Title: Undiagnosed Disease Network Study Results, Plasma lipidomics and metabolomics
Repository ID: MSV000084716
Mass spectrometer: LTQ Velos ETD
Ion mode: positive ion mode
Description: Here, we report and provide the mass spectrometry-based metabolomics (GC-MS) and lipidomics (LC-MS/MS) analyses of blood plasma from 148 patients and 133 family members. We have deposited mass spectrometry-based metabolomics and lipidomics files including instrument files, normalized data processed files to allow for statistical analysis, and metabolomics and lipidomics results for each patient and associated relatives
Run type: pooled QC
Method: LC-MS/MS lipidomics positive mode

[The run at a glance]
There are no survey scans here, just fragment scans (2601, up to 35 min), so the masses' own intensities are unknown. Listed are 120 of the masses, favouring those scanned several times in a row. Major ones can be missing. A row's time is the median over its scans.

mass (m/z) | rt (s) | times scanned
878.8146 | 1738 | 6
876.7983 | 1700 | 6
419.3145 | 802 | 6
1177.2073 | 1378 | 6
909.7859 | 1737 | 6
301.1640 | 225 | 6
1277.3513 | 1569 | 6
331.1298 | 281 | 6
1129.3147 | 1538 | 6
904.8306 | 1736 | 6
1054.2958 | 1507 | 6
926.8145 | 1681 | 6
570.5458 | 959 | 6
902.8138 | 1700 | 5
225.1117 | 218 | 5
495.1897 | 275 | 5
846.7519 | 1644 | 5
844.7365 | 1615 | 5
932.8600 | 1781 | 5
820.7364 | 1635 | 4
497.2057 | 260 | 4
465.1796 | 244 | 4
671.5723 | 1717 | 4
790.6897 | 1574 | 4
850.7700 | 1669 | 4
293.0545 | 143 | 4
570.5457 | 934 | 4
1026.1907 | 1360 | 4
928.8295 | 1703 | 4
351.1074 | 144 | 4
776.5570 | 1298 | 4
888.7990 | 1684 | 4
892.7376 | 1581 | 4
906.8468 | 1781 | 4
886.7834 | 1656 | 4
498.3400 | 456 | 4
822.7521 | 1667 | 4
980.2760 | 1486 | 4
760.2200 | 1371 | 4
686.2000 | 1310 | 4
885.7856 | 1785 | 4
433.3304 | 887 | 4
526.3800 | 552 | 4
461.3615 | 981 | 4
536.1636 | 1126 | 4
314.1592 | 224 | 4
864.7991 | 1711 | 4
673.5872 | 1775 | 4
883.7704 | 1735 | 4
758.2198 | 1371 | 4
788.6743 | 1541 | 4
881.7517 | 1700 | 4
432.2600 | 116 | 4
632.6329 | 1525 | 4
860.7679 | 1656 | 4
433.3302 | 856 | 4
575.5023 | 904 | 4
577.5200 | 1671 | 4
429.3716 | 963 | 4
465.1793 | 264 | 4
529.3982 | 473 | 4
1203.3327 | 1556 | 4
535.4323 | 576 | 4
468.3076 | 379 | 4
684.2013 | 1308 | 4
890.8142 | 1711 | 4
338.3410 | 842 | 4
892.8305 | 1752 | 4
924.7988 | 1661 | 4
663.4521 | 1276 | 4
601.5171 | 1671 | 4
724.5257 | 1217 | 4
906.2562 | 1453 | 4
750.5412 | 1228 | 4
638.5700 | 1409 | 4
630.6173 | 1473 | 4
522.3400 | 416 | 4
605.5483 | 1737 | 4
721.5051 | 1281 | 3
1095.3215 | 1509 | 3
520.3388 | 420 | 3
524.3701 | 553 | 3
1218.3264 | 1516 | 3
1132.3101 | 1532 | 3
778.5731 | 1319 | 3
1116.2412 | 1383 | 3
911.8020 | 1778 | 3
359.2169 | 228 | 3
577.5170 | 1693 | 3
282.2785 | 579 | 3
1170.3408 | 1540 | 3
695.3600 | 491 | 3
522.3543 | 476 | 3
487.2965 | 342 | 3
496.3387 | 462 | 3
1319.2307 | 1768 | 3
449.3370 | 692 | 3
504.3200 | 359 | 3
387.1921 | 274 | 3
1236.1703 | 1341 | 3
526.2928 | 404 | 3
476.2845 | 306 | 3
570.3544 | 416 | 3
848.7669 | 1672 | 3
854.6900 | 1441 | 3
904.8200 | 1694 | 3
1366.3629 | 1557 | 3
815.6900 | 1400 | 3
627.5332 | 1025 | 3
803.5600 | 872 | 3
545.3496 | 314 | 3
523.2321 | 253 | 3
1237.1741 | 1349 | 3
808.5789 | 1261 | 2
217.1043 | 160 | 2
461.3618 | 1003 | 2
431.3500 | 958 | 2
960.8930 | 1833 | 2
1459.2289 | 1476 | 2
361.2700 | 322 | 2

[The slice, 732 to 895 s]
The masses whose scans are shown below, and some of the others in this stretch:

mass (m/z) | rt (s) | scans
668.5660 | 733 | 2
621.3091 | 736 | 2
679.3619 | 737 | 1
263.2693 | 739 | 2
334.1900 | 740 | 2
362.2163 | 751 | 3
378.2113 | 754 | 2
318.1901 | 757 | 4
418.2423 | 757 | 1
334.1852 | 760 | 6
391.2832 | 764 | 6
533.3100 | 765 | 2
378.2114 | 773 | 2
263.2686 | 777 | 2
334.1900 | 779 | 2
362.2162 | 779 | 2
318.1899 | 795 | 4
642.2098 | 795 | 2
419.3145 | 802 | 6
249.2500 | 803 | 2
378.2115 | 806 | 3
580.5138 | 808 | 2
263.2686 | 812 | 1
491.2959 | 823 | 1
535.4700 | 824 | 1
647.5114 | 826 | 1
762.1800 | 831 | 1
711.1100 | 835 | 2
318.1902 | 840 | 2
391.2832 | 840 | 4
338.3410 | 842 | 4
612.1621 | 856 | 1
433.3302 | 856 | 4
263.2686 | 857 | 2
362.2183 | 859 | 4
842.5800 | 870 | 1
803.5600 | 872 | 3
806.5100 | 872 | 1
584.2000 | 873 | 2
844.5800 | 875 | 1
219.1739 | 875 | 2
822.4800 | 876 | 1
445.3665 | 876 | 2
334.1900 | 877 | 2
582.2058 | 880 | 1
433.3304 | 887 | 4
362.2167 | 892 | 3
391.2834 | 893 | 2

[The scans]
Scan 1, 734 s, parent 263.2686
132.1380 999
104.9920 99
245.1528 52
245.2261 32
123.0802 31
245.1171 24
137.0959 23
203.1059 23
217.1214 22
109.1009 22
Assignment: Best ion formula, uncertain: C14H35N2O2+. Estimated probability 0.74.
Peak assignments:
132.1380 = C7H18NO+

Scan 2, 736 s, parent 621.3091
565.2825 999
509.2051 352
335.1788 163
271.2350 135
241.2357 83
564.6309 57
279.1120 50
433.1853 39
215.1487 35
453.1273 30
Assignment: Ion C33H51O7P2+, likely [M+H]+ of C33H50O7P2; structure open. This scan alone may not settle the call. Estimated probability 0.89.
Structure candidates for C33H50O7P2 [M+H]+, most likely first:
CC(C)(C)c1ccc(OP2OCC3(CO2)COP(=O)(Oc2ccc(C(C)(C)C)cc2C(C)(C)C)OC3)c(C(C)(C)C)c1 (0.29)
CC(C)(C)c1ccc(OP2(=O)OCC3(CO2)COP(=O)(c2ccc(C(C)(C)C)cc2C(C)(C)C)OC3)c(C(C)(C)C)c1 (in silico) (0.03)
none of these (0.68)
Peak assignments:
565.2825 = C30H47O6P2+ (C3H4O lost)
335.1788 = C26H23+
279.1120 = C8H25O6P2+

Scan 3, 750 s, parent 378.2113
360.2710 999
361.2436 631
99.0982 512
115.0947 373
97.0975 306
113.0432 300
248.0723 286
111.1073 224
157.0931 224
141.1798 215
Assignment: Best ion formula, uncertain: C17H32NO8+. This scan alone may not settle the call. Some main peaks are unassigned, so the spectrum may be mixed.

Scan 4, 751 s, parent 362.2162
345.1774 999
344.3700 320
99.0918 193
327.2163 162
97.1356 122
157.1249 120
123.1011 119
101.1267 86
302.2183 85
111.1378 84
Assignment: Composition C17H32NO7+; not identified further. This scan alone may not settle the call.

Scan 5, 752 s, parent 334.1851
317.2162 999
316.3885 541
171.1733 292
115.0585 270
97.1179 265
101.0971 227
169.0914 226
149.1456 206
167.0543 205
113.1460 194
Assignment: Composition C15H28NO7+; not identified further. This scan alone may not settle the call.

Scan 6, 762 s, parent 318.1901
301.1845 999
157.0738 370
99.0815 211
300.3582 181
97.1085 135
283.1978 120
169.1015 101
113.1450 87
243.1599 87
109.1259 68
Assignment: Composition C15H28NO6+; not identified further. This scan alone may not settle the call. Some main peaks are unassigned, so the spectrum may be mixed.

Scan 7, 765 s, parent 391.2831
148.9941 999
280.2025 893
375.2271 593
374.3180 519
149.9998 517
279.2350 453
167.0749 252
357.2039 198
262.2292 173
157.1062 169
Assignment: Best ion formula, uncertain: C24H39O4+. Some main peaks are unassigned, so the spectrum may be mixed.

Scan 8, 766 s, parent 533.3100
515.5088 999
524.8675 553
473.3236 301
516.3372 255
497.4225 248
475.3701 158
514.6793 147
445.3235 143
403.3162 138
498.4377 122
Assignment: Best ion formula, uncertain: C30H45O8+. This scan alone may not settle the call. Some main peaks are unassigned, so the spectrum may be mixed.

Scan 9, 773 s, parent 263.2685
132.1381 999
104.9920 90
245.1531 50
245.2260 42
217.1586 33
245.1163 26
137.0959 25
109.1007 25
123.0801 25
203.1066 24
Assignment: Best ion formula, uncertain: C14H35N2O2+. Estimated probability 0.74.
Peak assignments:
132.1381 = C7H18NO+

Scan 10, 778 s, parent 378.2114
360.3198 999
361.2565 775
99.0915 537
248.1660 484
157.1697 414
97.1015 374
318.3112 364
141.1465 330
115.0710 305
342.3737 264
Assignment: Small ions: 157.1697 C9H21N2+, 99.0915 C5H11N2+, 97.1015 C7H13+.

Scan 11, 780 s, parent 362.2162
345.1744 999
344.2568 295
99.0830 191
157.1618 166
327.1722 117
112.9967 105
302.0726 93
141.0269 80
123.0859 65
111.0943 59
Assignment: Composition C17H32NO7+; not identified further. This scan alone may not settle the call. Some main peaks are unassigned, so the spectrum may be mixed.

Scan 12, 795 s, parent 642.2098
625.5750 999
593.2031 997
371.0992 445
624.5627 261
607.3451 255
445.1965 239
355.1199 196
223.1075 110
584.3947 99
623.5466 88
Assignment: Reads as siloxane background ion. This scan alone may not settle the call. Estimated probability 0.93.

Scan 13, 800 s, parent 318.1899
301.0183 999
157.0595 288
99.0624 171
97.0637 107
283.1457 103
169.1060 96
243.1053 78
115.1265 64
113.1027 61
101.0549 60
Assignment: Composition C15H28NO6+; not identified further. This scan alone may not settle the call. Some main peaks are unassigned, so the spectrum may be mixed.

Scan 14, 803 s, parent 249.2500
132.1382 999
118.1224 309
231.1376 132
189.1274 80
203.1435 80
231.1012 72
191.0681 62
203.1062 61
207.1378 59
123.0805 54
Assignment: No annotation.

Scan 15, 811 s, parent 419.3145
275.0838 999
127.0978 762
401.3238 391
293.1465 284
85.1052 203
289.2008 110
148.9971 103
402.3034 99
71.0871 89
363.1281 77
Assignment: Composition C26H43O4+; not identified further. This scan alone may not settle the call. Some main peaks are unassigned, so the spectrum may be mixed.

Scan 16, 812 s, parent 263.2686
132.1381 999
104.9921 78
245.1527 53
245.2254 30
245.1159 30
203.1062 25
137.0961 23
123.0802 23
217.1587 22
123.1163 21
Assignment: Best ion formula, uncertain: C14H35N2O2+. Estimated probability 0.74.
Peak assignments:
132.1381 = C7H18NO+

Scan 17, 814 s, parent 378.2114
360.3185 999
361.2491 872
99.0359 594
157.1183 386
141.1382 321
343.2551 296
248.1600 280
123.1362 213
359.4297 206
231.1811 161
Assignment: Best ion formula, uncertain: C17H32NO8+. This scan alone may not settle the call.

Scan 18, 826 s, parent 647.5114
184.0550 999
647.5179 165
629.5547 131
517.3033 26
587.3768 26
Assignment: Best ion formula, uncertain: C35H72N2O6P+. This scan alone may not settle the call. Some main peaks are unassigned, so the spectrum may be mixed.

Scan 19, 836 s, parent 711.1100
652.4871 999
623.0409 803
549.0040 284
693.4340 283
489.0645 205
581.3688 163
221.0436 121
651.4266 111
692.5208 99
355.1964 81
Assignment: Reads as siloxane background ion. This scan alone may not settle the call. Estimated probability 0.93.

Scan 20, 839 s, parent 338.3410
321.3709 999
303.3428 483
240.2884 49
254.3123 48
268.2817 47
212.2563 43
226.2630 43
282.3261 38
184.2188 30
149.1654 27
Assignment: Best ion formula, uncertain: C22H44NO+. This scan alone may not settle the call. Some main peaks are unassigned, so the spectrum may be mixed.

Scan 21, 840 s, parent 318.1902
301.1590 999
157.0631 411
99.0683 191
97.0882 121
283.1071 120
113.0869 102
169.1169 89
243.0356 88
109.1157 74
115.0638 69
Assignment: Composition C15H28NO6+; not identified further. This scan alone may not settle the call.

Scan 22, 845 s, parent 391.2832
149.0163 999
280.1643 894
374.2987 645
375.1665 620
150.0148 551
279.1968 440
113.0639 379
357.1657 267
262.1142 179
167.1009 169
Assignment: Best ion formula, uncertain: C24H39O4+. Some main peaks are unassigned, so the spectrum may be mixed.

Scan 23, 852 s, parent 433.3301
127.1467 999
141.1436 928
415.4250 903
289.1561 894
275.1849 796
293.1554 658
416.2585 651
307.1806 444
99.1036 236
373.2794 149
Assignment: Best ion formula, uncertain: C27H45O4+. This scan alone may not settle the call. Some main peaks are unassigned, so the spectrum may be mixed.

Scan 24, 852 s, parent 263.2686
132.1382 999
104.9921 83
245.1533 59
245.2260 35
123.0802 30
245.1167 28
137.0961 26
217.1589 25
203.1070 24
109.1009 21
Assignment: Best ion formula, uncertain: C14H35N2O2+. Estimated probability 0.74.
Peak assignments:
132.1382 = C7H18NO+

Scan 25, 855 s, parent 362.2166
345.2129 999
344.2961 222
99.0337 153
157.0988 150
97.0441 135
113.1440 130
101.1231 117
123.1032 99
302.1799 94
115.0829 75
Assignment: Composition C17H32NO7+; not identified further. This scan alone may not settle the call. Estimated probability 0.95.

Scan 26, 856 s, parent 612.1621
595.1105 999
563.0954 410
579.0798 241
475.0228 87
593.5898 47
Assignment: Reads as siloxane background ion. This scan alone may not settle the call. Estimated probability 0.93.

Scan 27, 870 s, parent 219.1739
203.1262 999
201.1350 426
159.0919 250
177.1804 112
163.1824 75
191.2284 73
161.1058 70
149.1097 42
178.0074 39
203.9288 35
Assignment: Best ion formula, uncertain: C15H23O+. This scan alone may not settle the call.

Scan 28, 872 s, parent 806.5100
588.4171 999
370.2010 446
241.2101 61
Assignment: Best ion formula, uncertain: C48H69N3NaO6+. This scan alone may not settle the call. Estimated probability 0.73.
Structure candidates for C48H69N3O6 [M+Na]+, most likely first:
Irganox 3114, CC(C)(C)c1cc(Cn2c(=O)n(Cc3cc(C(C)(C)C)c(O)c(C(C)(C)C)c3)c(=O)n(Cc3cc(C(C)(C)C)c(O)c(C(C)(C)C)c3)c2=O)cc(C(C)(C)C)c1O (0.28)
none of these (0.72)
Peak assignments:
370.2010 = C22H28NO4+

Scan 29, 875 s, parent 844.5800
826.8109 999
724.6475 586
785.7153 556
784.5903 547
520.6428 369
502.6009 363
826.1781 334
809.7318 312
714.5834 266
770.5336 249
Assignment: Best ion formula, uncertain: C49H83NO8P+. This scan alone may not settle the call.

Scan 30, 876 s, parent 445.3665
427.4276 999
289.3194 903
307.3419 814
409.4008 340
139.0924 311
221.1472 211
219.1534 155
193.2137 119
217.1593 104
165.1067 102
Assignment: Best ion formula, uncertain: C29H49O3+. This scan alone may not settle the call. Some main peaks are unassigned, so the spectrum may be mixed.

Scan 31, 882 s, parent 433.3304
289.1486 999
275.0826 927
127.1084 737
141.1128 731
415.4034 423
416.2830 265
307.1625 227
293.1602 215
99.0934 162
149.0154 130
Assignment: Best ion formula, uncertain: C27H45O4+. This scan alone may not settle the call. Some main peaks are unassigned, so the spectrum may be mixed.

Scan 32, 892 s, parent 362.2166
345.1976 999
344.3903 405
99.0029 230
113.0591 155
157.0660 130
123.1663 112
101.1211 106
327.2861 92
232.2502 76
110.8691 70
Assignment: Composition C17H32NO7+; not identified further. This scan alone may not settle the call.

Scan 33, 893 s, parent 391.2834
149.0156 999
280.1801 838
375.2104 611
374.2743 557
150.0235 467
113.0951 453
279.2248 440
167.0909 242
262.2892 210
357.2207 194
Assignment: Best ion formula, uncertain: C24H39O4+. Some main peaks are unassigned, so the spectrum may be mixed.

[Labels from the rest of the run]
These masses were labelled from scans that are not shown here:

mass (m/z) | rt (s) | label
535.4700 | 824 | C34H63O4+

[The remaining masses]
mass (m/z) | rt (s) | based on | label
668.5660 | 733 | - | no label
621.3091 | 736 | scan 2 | probably C33H50O7P2 [M+H]+
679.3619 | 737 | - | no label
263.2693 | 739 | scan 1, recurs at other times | tentatively C14H35N2O2+ (perhaps background, or a peak's tail)
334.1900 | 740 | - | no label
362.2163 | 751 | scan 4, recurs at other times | probably C17H32NO7+ (perhaps background, or a peak's tail)
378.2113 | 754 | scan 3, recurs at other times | tentatively C17H32NO8+ (the spectrum may be mixed) (perhaps background, or a peak's tail)
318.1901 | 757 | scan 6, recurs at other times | probably C15H28NO6+ (the spectrum may be mixed) (perhaps background, or a peak's tail)
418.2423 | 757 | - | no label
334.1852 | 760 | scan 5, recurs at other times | probably C15H28NO7+ (perhaps background, or a peak's tail)
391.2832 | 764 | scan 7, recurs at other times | tentatively C24H39O4+ (the spectrum may be mixed) (perhaps background, or a peak's tail)
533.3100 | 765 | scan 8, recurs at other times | tentatively C30H45O8+ (the spectrum may be mixed) (perhaps background, or a peak's tail)
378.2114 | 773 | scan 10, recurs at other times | no label (perhaps background, or a peak's tail)
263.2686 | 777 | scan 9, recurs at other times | tentatively C14H35N2O2+ (perhaps background, or a peak's tail)
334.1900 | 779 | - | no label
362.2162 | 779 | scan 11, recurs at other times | probably C17H32NO7+ (the spectrum may be mixed) (perhaps background, or a peak's tail)
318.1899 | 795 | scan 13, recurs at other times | probably C15H28NO6+ (the spectrum may be mixed) (perhaps background, or a peak's tail)
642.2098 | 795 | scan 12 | probably a siloxane background ion
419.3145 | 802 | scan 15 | probably C26H43O4+ (the spectrum may be mixed)
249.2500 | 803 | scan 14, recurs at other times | no label (perhaps background, or a peak's tail)
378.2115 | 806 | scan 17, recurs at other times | tentatively C17H32NO8+ (perhaps background, or a peak's tail)
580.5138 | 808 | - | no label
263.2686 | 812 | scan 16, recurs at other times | tentatively C14H35N2O2+ (perhaps background, or a peak's tail)
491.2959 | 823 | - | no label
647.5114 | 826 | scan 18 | tentatively C35H72N2O6P+ (the spectrum may be mixed)
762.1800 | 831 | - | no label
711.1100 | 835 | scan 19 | probably a siloxane background ion
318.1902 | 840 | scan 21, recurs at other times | probably C15H28NO6+ (perhaps background, or a peak's tail)
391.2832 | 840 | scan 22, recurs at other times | tentatively C24H39O4+ (the spectrum may be mixed) (perhaps background, or a peak's tail)
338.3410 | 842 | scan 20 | tentatively C22H44NO+ (the spectrum may be mixed)
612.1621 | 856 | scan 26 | probably a siloxane background ion
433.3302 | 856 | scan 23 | tentatively C27H45O4+ (the spectrum may be mixed)
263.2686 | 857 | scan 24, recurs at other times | tentatively C14H35N2O2+ (perhaps background, or a peak's tail)
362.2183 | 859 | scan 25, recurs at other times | probably C17H32NO7+ (perhaps background, or a peak's tail)
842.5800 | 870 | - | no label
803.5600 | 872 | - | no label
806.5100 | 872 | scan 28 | tentatively C48H69N3NaO6+
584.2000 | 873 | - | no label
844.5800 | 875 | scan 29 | tentatively C49H83NO8P+
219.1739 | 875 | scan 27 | tentatively C15H23O+
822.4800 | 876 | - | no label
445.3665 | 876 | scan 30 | tentatively C29H49O3+ (the spectrum may be mixed)
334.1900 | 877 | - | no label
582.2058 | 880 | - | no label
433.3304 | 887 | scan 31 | tentatively C27H45O4+ (the spectrum may be mixed)
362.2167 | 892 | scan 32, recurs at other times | probably C17H32NO7+ (perhaps background, or a peak's tail)
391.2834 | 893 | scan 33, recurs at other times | tentatively C24H39O4+ (the spectrum may be mixed) (perhaps background, or a peak's tail)